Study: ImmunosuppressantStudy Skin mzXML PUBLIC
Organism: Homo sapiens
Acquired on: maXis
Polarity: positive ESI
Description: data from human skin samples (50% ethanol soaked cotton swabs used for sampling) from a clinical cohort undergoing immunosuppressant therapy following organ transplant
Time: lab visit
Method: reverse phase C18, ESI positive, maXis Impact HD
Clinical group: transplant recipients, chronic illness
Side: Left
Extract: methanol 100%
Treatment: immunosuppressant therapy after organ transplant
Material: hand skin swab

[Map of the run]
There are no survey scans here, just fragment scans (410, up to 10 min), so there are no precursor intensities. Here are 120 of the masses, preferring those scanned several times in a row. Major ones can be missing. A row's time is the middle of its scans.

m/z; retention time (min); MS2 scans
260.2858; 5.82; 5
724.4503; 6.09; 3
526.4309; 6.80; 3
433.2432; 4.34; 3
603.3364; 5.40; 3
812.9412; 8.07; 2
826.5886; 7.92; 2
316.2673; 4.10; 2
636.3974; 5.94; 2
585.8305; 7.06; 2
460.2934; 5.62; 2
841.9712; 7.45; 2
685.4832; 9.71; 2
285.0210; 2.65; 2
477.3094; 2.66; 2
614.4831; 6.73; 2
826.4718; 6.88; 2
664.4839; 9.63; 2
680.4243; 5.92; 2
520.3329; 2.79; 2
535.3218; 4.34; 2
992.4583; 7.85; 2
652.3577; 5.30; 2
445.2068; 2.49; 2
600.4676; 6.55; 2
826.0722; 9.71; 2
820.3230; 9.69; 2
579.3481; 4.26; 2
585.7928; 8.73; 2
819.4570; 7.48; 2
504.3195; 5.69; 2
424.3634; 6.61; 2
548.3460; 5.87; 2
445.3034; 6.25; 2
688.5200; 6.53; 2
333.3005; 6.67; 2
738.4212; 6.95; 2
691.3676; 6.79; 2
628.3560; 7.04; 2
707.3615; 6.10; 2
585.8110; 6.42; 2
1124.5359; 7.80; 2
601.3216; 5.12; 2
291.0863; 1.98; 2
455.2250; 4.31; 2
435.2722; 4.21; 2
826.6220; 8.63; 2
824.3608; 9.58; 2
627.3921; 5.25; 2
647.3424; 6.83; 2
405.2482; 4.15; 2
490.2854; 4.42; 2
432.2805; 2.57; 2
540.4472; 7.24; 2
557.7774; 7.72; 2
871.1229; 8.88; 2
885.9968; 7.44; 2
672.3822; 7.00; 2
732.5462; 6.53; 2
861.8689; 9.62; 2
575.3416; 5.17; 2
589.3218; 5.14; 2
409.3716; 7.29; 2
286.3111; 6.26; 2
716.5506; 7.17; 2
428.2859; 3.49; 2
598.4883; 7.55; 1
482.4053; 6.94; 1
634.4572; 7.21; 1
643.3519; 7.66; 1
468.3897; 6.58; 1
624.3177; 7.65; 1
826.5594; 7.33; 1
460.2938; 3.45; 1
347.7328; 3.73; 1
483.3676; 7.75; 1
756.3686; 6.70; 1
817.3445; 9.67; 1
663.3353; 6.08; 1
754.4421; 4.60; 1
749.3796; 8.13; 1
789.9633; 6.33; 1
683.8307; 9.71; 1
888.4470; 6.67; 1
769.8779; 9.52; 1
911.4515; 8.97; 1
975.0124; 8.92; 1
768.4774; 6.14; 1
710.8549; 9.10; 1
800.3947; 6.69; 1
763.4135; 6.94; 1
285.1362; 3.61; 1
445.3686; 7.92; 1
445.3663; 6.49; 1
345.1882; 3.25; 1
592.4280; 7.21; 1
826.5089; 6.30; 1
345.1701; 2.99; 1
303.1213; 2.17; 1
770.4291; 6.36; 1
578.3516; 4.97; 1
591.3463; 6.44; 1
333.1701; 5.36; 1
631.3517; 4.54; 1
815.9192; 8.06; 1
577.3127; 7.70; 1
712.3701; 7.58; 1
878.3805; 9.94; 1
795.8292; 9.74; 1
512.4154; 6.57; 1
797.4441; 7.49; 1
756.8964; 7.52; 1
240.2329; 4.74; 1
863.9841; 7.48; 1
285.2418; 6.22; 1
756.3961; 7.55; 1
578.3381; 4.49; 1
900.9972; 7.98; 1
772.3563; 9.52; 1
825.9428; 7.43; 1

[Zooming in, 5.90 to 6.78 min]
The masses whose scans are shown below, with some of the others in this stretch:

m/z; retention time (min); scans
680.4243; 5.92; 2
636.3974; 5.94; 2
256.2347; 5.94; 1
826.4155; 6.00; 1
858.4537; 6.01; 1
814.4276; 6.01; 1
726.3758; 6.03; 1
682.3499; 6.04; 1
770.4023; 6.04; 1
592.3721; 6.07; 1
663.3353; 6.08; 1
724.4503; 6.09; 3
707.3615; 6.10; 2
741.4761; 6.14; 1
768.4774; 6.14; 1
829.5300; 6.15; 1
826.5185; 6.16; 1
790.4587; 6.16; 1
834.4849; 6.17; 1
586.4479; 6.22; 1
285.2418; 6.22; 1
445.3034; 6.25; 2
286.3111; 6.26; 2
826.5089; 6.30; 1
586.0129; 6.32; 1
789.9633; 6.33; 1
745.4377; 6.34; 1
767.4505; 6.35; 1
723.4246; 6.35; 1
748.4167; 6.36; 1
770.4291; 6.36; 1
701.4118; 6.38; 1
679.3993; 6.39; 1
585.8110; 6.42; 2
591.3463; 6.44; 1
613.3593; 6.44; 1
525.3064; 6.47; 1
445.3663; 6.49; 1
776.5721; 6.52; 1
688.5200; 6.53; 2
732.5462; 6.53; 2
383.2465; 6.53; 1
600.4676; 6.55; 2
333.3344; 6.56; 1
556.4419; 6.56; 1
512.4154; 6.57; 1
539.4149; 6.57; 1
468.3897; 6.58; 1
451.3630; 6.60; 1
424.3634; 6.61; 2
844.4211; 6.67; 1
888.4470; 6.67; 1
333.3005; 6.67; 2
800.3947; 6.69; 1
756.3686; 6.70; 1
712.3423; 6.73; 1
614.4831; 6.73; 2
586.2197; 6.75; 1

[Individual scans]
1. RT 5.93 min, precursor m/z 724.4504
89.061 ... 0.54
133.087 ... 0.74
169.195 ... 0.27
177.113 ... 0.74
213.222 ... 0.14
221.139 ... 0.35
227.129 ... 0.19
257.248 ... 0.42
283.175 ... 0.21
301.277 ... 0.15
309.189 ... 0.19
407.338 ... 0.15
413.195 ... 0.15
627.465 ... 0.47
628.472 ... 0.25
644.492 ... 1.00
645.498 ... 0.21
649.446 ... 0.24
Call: Mass differences fit SO3 to 644.492. Fragments with one fitting formula: 169.195 C12H25+, 89.061 C4H9O2+. Possible markers: 89.061 (polyethylene glycol unit). No formula scored well. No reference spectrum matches.

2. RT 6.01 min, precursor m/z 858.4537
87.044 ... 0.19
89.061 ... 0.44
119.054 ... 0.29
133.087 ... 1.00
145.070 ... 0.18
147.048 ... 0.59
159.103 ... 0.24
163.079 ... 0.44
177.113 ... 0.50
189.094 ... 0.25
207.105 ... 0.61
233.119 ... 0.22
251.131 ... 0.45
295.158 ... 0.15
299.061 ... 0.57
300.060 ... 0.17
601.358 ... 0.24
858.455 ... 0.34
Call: Fragments with one fitting formula: 89.061 C4H9O2+, 87.044 C4H7O2+. Possible markers: 89.061 (polyethylene glycol unit). No formula scored well. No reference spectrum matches.

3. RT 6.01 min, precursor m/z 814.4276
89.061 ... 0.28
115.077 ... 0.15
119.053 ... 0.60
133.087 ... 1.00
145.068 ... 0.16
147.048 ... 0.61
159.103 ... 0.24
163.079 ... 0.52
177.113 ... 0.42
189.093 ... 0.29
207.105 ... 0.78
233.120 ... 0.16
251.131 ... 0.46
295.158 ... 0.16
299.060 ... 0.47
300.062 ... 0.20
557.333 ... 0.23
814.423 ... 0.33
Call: Fragments with one fitting formula: 89.061 C4H9O2+. Possible markers: 89.061 (polyethylene glycol unit). No formula scored well. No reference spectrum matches.

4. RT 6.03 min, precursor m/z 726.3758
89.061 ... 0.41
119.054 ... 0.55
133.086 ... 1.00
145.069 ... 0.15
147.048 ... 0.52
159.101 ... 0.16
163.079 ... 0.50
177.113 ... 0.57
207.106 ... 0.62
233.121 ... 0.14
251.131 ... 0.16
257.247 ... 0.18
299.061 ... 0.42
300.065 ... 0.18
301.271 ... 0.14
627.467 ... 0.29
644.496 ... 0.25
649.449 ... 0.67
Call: Fragments with one fitting formula: 89.061 C4H9O2+. Possible markers: 89.061 (polyethylene glycol unit). No formula scored well. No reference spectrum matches.

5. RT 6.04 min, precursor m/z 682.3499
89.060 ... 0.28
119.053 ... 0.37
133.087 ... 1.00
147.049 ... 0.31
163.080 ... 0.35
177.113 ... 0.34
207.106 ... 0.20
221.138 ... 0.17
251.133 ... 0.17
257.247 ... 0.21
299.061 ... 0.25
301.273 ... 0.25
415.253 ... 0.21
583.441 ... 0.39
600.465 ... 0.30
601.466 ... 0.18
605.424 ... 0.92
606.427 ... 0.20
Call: Fragments with one fitting formula: 89.060 C4H9O2+. Possible markers: 89.060 (polyethylene glycol unit). No formula scored well. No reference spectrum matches.

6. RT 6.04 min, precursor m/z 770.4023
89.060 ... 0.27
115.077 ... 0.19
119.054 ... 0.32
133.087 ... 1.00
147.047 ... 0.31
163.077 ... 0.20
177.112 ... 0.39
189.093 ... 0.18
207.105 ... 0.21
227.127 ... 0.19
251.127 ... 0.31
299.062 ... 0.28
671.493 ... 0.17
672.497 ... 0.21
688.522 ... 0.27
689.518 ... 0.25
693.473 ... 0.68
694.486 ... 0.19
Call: Fragments with one fitting formula: 89.060 C4H9O2+. Possible markers: 89.060 (polyethylene glycol unit). No formula scored well. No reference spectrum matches.

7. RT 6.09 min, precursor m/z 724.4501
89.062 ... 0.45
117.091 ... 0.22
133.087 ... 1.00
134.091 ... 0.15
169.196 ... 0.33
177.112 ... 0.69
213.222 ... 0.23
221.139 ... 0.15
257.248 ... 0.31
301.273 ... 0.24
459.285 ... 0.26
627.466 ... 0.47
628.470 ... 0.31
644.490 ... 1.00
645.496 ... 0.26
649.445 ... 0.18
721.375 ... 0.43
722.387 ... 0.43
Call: Fragments with one fitting formula: 169.196 C12H25+, 117.091 C6H13O2+. No formula scored well. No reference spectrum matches.

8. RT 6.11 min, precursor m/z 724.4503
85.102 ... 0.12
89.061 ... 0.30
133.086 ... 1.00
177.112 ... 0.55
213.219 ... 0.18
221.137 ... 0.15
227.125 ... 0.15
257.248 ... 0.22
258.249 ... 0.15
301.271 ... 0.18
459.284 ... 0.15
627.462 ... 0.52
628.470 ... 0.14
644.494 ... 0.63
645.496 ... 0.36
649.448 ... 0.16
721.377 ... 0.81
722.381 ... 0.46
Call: Mass differences fit SO3 to 644.494. No formula scored well. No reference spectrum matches.

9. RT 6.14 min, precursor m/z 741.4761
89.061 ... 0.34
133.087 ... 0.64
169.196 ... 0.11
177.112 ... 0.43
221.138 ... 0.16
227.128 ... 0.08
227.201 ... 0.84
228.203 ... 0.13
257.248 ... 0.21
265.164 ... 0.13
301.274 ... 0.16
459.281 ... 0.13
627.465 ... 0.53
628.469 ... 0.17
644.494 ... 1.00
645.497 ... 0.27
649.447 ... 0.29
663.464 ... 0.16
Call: Fragments with one fitting formula: 169.196 C12H25+, 89.061 C4H9O2+. Possible markers: 89.061 (polyethylene glycol unit). No formula scored well. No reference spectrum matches.

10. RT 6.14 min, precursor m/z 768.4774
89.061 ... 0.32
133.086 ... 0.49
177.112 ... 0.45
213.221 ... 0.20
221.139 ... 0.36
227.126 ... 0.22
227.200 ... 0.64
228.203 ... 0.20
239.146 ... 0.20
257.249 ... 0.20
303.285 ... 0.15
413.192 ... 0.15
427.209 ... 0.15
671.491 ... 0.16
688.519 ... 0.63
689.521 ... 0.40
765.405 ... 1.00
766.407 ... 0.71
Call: Mass differences fit SO3 to 688.519. No formula scored well. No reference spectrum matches.

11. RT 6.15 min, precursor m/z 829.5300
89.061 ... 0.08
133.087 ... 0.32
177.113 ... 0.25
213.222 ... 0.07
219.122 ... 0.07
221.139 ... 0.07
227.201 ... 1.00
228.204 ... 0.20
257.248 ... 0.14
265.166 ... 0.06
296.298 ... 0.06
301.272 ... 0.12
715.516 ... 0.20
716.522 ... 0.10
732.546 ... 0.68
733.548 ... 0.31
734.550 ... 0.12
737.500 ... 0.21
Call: No formula scored well. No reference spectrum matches.

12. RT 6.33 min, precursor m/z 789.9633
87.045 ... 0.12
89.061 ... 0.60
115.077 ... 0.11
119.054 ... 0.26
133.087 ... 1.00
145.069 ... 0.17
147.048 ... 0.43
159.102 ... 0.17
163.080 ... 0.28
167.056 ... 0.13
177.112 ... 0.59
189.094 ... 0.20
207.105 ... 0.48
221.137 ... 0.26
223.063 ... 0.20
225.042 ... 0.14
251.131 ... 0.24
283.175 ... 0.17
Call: Fragments with one fitting formula: 89.061 C4H9O2+. Possible markers: 89.061 (polyethylene glycol unit). No formula scored well. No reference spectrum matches.

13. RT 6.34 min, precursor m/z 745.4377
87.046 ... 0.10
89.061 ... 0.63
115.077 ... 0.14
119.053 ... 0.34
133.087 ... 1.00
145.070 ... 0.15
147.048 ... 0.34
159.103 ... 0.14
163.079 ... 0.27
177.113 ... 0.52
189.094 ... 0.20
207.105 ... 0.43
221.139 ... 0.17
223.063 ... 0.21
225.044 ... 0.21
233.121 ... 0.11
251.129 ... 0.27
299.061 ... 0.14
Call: Fragments with one fitting formula: 89.061 C4H9O2+. Possible markers: 89.061 (polyethylene glycol unit). No formula scored well. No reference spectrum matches.

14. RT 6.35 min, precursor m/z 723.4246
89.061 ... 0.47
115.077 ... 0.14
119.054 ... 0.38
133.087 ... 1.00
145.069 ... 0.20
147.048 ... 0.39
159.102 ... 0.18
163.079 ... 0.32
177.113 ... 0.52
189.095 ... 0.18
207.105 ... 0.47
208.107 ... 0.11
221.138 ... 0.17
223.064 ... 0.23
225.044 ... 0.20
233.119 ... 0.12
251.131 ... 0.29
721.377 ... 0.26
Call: Fragments with one fitting formula: 159.102 C8H15O3+. No formula scored well. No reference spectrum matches.

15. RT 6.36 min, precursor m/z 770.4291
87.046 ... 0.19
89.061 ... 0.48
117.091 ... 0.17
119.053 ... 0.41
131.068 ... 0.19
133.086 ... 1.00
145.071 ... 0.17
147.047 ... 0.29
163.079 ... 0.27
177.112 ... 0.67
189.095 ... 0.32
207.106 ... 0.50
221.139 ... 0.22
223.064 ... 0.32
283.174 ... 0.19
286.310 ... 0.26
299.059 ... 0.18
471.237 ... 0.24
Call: Fragments with one fitting formula: 117.091 C6H13O2+. No formula scored well. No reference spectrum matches.

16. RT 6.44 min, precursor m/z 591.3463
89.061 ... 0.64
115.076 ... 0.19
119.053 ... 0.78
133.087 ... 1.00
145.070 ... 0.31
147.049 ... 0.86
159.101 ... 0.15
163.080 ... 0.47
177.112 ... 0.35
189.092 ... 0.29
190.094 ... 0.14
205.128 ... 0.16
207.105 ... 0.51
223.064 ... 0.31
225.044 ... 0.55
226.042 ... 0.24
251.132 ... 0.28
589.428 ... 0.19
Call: Fragments with one fitting formula: 115.076 C6H11O2+. No formula scored well. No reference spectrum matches.

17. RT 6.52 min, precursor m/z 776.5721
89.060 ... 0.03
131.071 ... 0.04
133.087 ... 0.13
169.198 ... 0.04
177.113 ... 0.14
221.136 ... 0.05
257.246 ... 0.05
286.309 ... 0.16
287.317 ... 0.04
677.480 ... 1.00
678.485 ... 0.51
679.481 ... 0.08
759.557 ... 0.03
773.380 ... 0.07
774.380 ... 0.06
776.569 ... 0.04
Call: [M+NH4]+ of C38H78O14; a weak lead is CCCCCCCCCCCCOCCOCCOCCOCCOCCOCCOCCOCCOCCOCCOCCOCCOCCO or something close to it. (p = 0.51). Class: Organooxygen compounds. A better scan would help confirm this.
Peak formulas, by exact mass: 776.569 = C38H82NO14+ precursor | 677.480 = C36H69O11+ | 286.309 = C18H40NO+ | 257.246 = C16H33O2+ | 131.071 = C6H11O3+
Candidates for C38H78O14 [M+NH4]+, with the chance of each: CCCCCCCCCCCCOCCOCCOCCOCCOCCOCCOCCOCCOCCOCCOCCOCCOCCO: 30% | none of these: 70%

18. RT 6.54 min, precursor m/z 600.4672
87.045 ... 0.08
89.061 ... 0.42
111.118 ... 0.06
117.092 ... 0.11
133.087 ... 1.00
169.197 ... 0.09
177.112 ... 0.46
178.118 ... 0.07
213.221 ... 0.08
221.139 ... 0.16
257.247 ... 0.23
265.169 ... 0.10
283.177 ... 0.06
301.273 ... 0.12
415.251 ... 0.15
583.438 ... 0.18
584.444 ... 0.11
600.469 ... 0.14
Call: [M+NH4]+ of C30H62O10; a weak lead is Polidocanol, CCCCCCCCCCCCOCCOCCOCCOCCOCCOCCOCCOCCOCCO or something close to it.

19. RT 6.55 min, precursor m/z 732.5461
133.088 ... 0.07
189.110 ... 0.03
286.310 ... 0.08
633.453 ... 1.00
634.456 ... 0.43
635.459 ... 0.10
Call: Best ion formula, uncertain: C36H78NO13+. A better scan would help confirm this.

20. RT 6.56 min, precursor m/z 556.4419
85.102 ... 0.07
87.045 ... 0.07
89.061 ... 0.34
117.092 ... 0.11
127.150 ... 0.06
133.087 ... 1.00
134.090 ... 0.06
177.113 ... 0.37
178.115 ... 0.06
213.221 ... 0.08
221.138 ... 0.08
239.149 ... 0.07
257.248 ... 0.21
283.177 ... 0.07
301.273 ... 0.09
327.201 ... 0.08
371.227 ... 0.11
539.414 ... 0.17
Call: [M+NH4]+ of C28H58O9; a weak lead is Octaethylene glycol monododecyl ether, CCCCCCCCCCCCOCCOCCOCCOCCOCCOCCOCCOCCO or something close to it. (p = 0.55). Class: Organooxygen compounds.
Peak formulas, by exact mass: 539.414 = C28H59O9+ loss of NH3 | 371.227 = C16H35O9+ | 327.201 = C14H31O8+ | 301.273 = C18H37O3+ | 283.177 = C12H27O7+ | 257.248 = C16H33O2+ | 239.149 = C10H23O6+ | 213.221 = C14H29O+ | 117.092 = C6H13O2+ | 89.061 = C4H9O2+ | 87.045 = C4H7O2+ | 85.102 = C6H13+

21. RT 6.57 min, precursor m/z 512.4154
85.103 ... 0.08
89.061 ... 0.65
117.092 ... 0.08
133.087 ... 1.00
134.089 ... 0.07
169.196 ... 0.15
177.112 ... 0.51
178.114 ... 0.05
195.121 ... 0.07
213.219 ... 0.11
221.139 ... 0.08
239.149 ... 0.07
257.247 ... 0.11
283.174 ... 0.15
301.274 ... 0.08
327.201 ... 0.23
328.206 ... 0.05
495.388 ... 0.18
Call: [M+NH4]+ of C26H54O8; a weak lead is Dodecylheptaglycol, CCCCCCCCCCCCOCCOCCOCCOCCOCCOCCOCCO or something close to it. (p = 0.50). Class: Organooxygen compounds. A better scan would help confirm this.
Peak formulas, by exact mass: 495.388 = C26H55O8+ loss of NH3 | 327.201 = C14H31O8+ | 283.174 = C12H27O7+ | 257.247 = C16H33O2+ | 239.149 = C10H23O6+ | 169.196 = C12H25+ | 89.061 = C4H9O2+
Candidates for C26H54O8 [M+NH4]+, with the chance of each: Dodecylheptaglycol, CCCCCCCCCCCCOCCOCCOCCOCCOCCOCCOCCO: 39% | none of these: 61%

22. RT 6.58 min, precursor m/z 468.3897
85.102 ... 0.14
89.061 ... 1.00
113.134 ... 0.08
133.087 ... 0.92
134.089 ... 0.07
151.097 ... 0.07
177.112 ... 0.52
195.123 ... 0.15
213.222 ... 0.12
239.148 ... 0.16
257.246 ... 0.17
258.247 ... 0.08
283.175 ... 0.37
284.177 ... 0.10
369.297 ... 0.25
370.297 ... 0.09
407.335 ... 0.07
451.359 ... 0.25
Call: Ion C24H54NO7+, likely [M+NH4]+ of C24H50O7; structure open. (p = 0.79).
Peak formulas, by exact mass: 407.335 = C22H47O6+ loss of C2H7NO | 370.297 = C21H40NO4+ | 283.175 = C12H27O7+ | 257.246 = C16H33O2+ | 239.148 = C10H23O6+ | 213.222 = C14H29O+ | 195.123 = C8H19O5+ | 151.097 = C6H15O4+ | 113.134 = C8H17+ | 85.102 = C6H13+
Candidates for C24H50O7 [M+NH4]+, with the chance of each: Hexaethylene glycol monododecyl ether, CCCCCCCCCCCCOCCOCCOCCOCCOCCOCCO: 38% | CCCCCCCCCCC(C)OCCOCCOCCOCCOCCOCCO (in silico): 5% | none of these: 57%

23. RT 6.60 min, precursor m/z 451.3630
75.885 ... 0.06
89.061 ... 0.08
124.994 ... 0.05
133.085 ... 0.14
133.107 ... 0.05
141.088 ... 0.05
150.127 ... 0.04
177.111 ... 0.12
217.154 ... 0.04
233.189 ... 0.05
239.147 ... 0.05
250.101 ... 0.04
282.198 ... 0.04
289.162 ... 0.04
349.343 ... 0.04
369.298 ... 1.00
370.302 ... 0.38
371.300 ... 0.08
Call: Elutes with scan 22, and together they fit one molecule, C24H50O7, as [M+NH4]+ there and [M+H]+ here. So this ion is probably C24H51O7+.
Peak formulas, by exact mass: 369.298 = C22H41O4+ | 233.189 = C16H25O+

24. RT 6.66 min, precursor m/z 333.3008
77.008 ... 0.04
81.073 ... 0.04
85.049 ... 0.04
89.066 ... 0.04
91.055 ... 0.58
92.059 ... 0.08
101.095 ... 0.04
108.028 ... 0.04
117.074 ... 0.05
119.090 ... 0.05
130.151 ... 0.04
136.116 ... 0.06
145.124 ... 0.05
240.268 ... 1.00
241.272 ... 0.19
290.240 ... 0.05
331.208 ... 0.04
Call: Fragments with one fitting formula: 91.055 C7H7+. Possible markers: 91.055 (benzyl or tropylium). Tentative formulas, best first: C20H37N4+ 0.08. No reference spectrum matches.

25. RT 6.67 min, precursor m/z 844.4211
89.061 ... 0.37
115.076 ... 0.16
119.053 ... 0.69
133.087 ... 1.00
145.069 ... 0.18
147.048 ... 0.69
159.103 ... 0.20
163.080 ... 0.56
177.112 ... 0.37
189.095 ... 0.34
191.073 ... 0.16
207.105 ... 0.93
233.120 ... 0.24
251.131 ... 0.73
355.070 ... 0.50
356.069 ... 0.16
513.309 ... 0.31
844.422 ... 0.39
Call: Fragments with one fitting formula: 115.076 C6H11O2+, 89.061 C4H9O2+. Possible markers: 89.061 (polyethylene glycol unit). No formula scored well. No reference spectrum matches.

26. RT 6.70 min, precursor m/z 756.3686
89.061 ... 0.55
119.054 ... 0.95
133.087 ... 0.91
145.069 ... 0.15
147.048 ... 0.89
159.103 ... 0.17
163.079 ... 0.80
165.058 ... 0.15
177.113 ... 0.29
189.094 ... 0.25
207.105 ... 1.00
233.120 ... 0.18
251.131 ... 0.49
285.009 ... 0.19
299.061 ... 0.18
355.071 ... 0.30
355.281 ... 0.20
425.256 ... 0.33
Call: No formula scored well. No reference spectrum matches.

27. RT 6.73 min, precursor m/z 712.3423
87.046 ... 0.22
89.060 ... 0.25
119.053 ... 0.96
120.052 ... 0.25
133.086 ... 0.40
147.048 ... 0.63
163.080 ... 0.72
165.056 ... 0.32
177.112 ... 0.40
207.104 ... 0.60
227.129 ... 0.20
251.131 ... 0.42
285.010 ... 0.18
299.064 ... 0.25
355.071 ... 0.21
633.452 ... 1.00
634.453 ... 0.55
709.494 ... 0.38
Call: Fragments with one fitting formula: 89.060 C4H9O2+. Possible markers: 89.060 (polyethylene glycol unit). No formula scored well. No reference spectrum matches.

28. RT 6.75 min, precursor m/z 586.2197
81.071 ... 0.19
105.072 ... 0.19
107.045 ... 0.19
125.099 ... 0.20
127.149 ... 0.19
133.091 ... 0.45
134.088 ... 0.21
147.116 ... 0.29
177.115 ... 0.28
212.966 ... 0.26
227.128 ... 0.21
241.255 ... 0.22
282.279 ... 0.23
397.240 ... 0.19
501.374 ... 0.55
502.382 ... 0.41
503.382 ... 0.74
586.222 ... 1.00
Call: Fragments with one fitting formula: 127.149 C9H19+. No formula scored well. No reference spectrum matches.

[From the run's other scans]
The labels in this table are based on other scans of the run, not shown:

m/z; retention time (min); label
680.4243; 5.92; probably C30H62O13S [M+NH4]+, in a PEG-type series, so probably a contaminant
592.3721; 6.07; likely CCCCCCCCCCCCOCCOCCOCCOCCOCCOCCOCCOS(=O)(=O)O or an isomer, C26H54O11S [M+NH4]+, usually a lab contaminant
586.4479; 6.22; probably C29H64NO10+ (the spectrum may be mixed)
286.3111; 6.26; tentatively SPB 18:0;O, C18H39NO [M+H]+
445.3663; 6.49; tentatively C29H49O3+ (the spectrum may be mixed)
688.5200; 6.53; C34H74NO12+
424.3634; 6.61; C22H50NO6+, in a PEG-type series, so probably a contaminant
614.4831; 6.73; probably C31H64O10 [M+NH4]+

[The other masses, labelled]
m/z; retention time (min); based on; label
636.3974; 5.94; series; likely a PEG-type polymer or detergent, one of a series 44.026 Da apart in neutral mass
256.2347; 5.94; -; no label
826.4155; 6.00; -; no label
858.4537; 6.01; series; likely a PEG-type polymer or detergent, one of a series 44.026 Da apart in neutral mass
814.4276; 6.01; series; likely a PEG-type polymer or detergent, one of a series 44.026 Da apart in neutral mass
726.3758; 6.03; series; likely a PEG-type polymer or detergent, one of a series 44.026 Da apart in neutral mass
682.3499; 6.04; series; likely a PEG-type polymer or detergent, one of a series 44.026 Da apart in neutral mass
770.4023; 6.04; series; likely a PEG-type polymer or detergent, one of a series 44.026 Da apart in neutral mass
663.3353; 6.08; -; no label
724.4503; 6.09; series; likely a PEG-type polymer or detergent, one of a series 44.026 Da apart in neutral mass
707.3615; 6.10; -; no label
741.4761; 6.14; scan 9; no label
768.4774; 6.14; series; likely a PEG-type polymer or detergent, one of a series 44.026 Da apart in neutral mass
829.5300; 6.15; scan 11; no label
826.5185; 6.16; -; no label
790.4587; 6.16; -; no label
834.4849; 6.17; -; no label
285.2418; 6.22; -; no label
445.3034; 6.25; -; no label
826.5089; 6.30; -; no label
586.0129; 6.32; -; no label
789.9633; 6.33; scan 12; no label
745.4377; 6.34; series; likely a PEG-type polymer or detergent, one of a series 44.026 Da apart in neutral mass
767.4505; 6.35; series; likely a PEG-type polymer or detergent, one of a series 44.026 Da apart in neutral mass
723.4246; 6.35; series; likely a PEG-type polymer or detergent, one of a series 44.026 Da apart in neutral mass
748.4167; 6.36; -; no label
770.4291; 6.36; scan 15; no label
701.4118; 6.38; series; likely a PEG-type polymer or detergent, one of a series 44.026 Da apart in neutral mass
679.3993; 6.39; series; likely a PEG-type polymer or detergent, one of a series 44.026 Da apart in neutral mass
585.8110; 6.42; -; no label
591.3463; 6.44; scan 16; no label
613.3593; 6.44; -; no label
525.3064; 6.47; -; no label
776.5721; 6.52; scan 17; tentatively CCCCCCCCCCCCOCCOCCOCCOCCOCCOCCOCCOCCOCCOCCOCCOCCOCCO or an isomer, C38H78O14 [M+NH4]+, usually a lab contaminant
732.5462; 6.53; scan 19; tentatively C36H78NO13+
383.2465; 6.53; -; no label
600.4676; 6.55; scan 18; tentatively Polidocanol or an isomer, C30H62O10 [M+NH4]+, usually a lab contaminant
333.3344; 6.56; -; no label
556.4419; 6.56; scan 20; tentatively Octaethylene glycol monododecyl ether or an isomer, C28H58O9 [M+NH4]+, usually a lab contaminant
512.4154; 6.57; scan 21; tentatively Dodecylheptaglycol or an isomer, C26H54O8 [M+NH4]+, usually a lab contaminant
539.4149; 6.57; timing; probably [M+H]+ of the molecule that gives 556.4419 (tentatively Octaethylene glycol monododecyl ether or an isomer), usually a lab contaminant
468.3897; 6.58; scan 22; probably C24H50O7 [M+NH4]+, in a PEG-type series, so probably a contaminant
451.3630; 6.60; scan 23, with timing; probably [M+H]+ of the molecule that gives 468.3897 (C24H50O7), in a PEG-type series, so probably a contaminant
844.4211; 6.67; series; likely a PEG-type polymer or detergent, one of a series 44.026 Da apart in neutral mass
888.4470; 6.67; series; likely a PEG-type polymer or detergent, one of a series 44.026 Da apart in neutral mass
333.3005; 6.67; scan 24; no label
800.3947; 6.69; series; likely a PEG-type polymer or detergent, one of a series 44.026 Da apart in neutral mass
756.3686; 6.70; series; likely a PEG-type polymer or detergent, one of a series 44.026 Da apart in neutral mass
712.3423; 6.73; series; likely a PEG-type polymer or detergent, one of a series 44.026 Da apart in neutral mass
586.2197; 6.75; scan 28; no label

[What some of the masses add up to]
- At 6.56 min, 2 masses probably come from one molecule, tentatively Octaethylene glycol monododecyl ether or an isomer (C28H58O9), usually a lab contaminant: 556.4419 [M+NH4]+ and 539.4149 [M+H]+.
- At 6.58 min, 2 masses probably come from one molecule, C24H50O7, in a PEG-type series, so probably a contaminant: 468.3897 [M+NH4]+ and 451.3630 [M+H]+.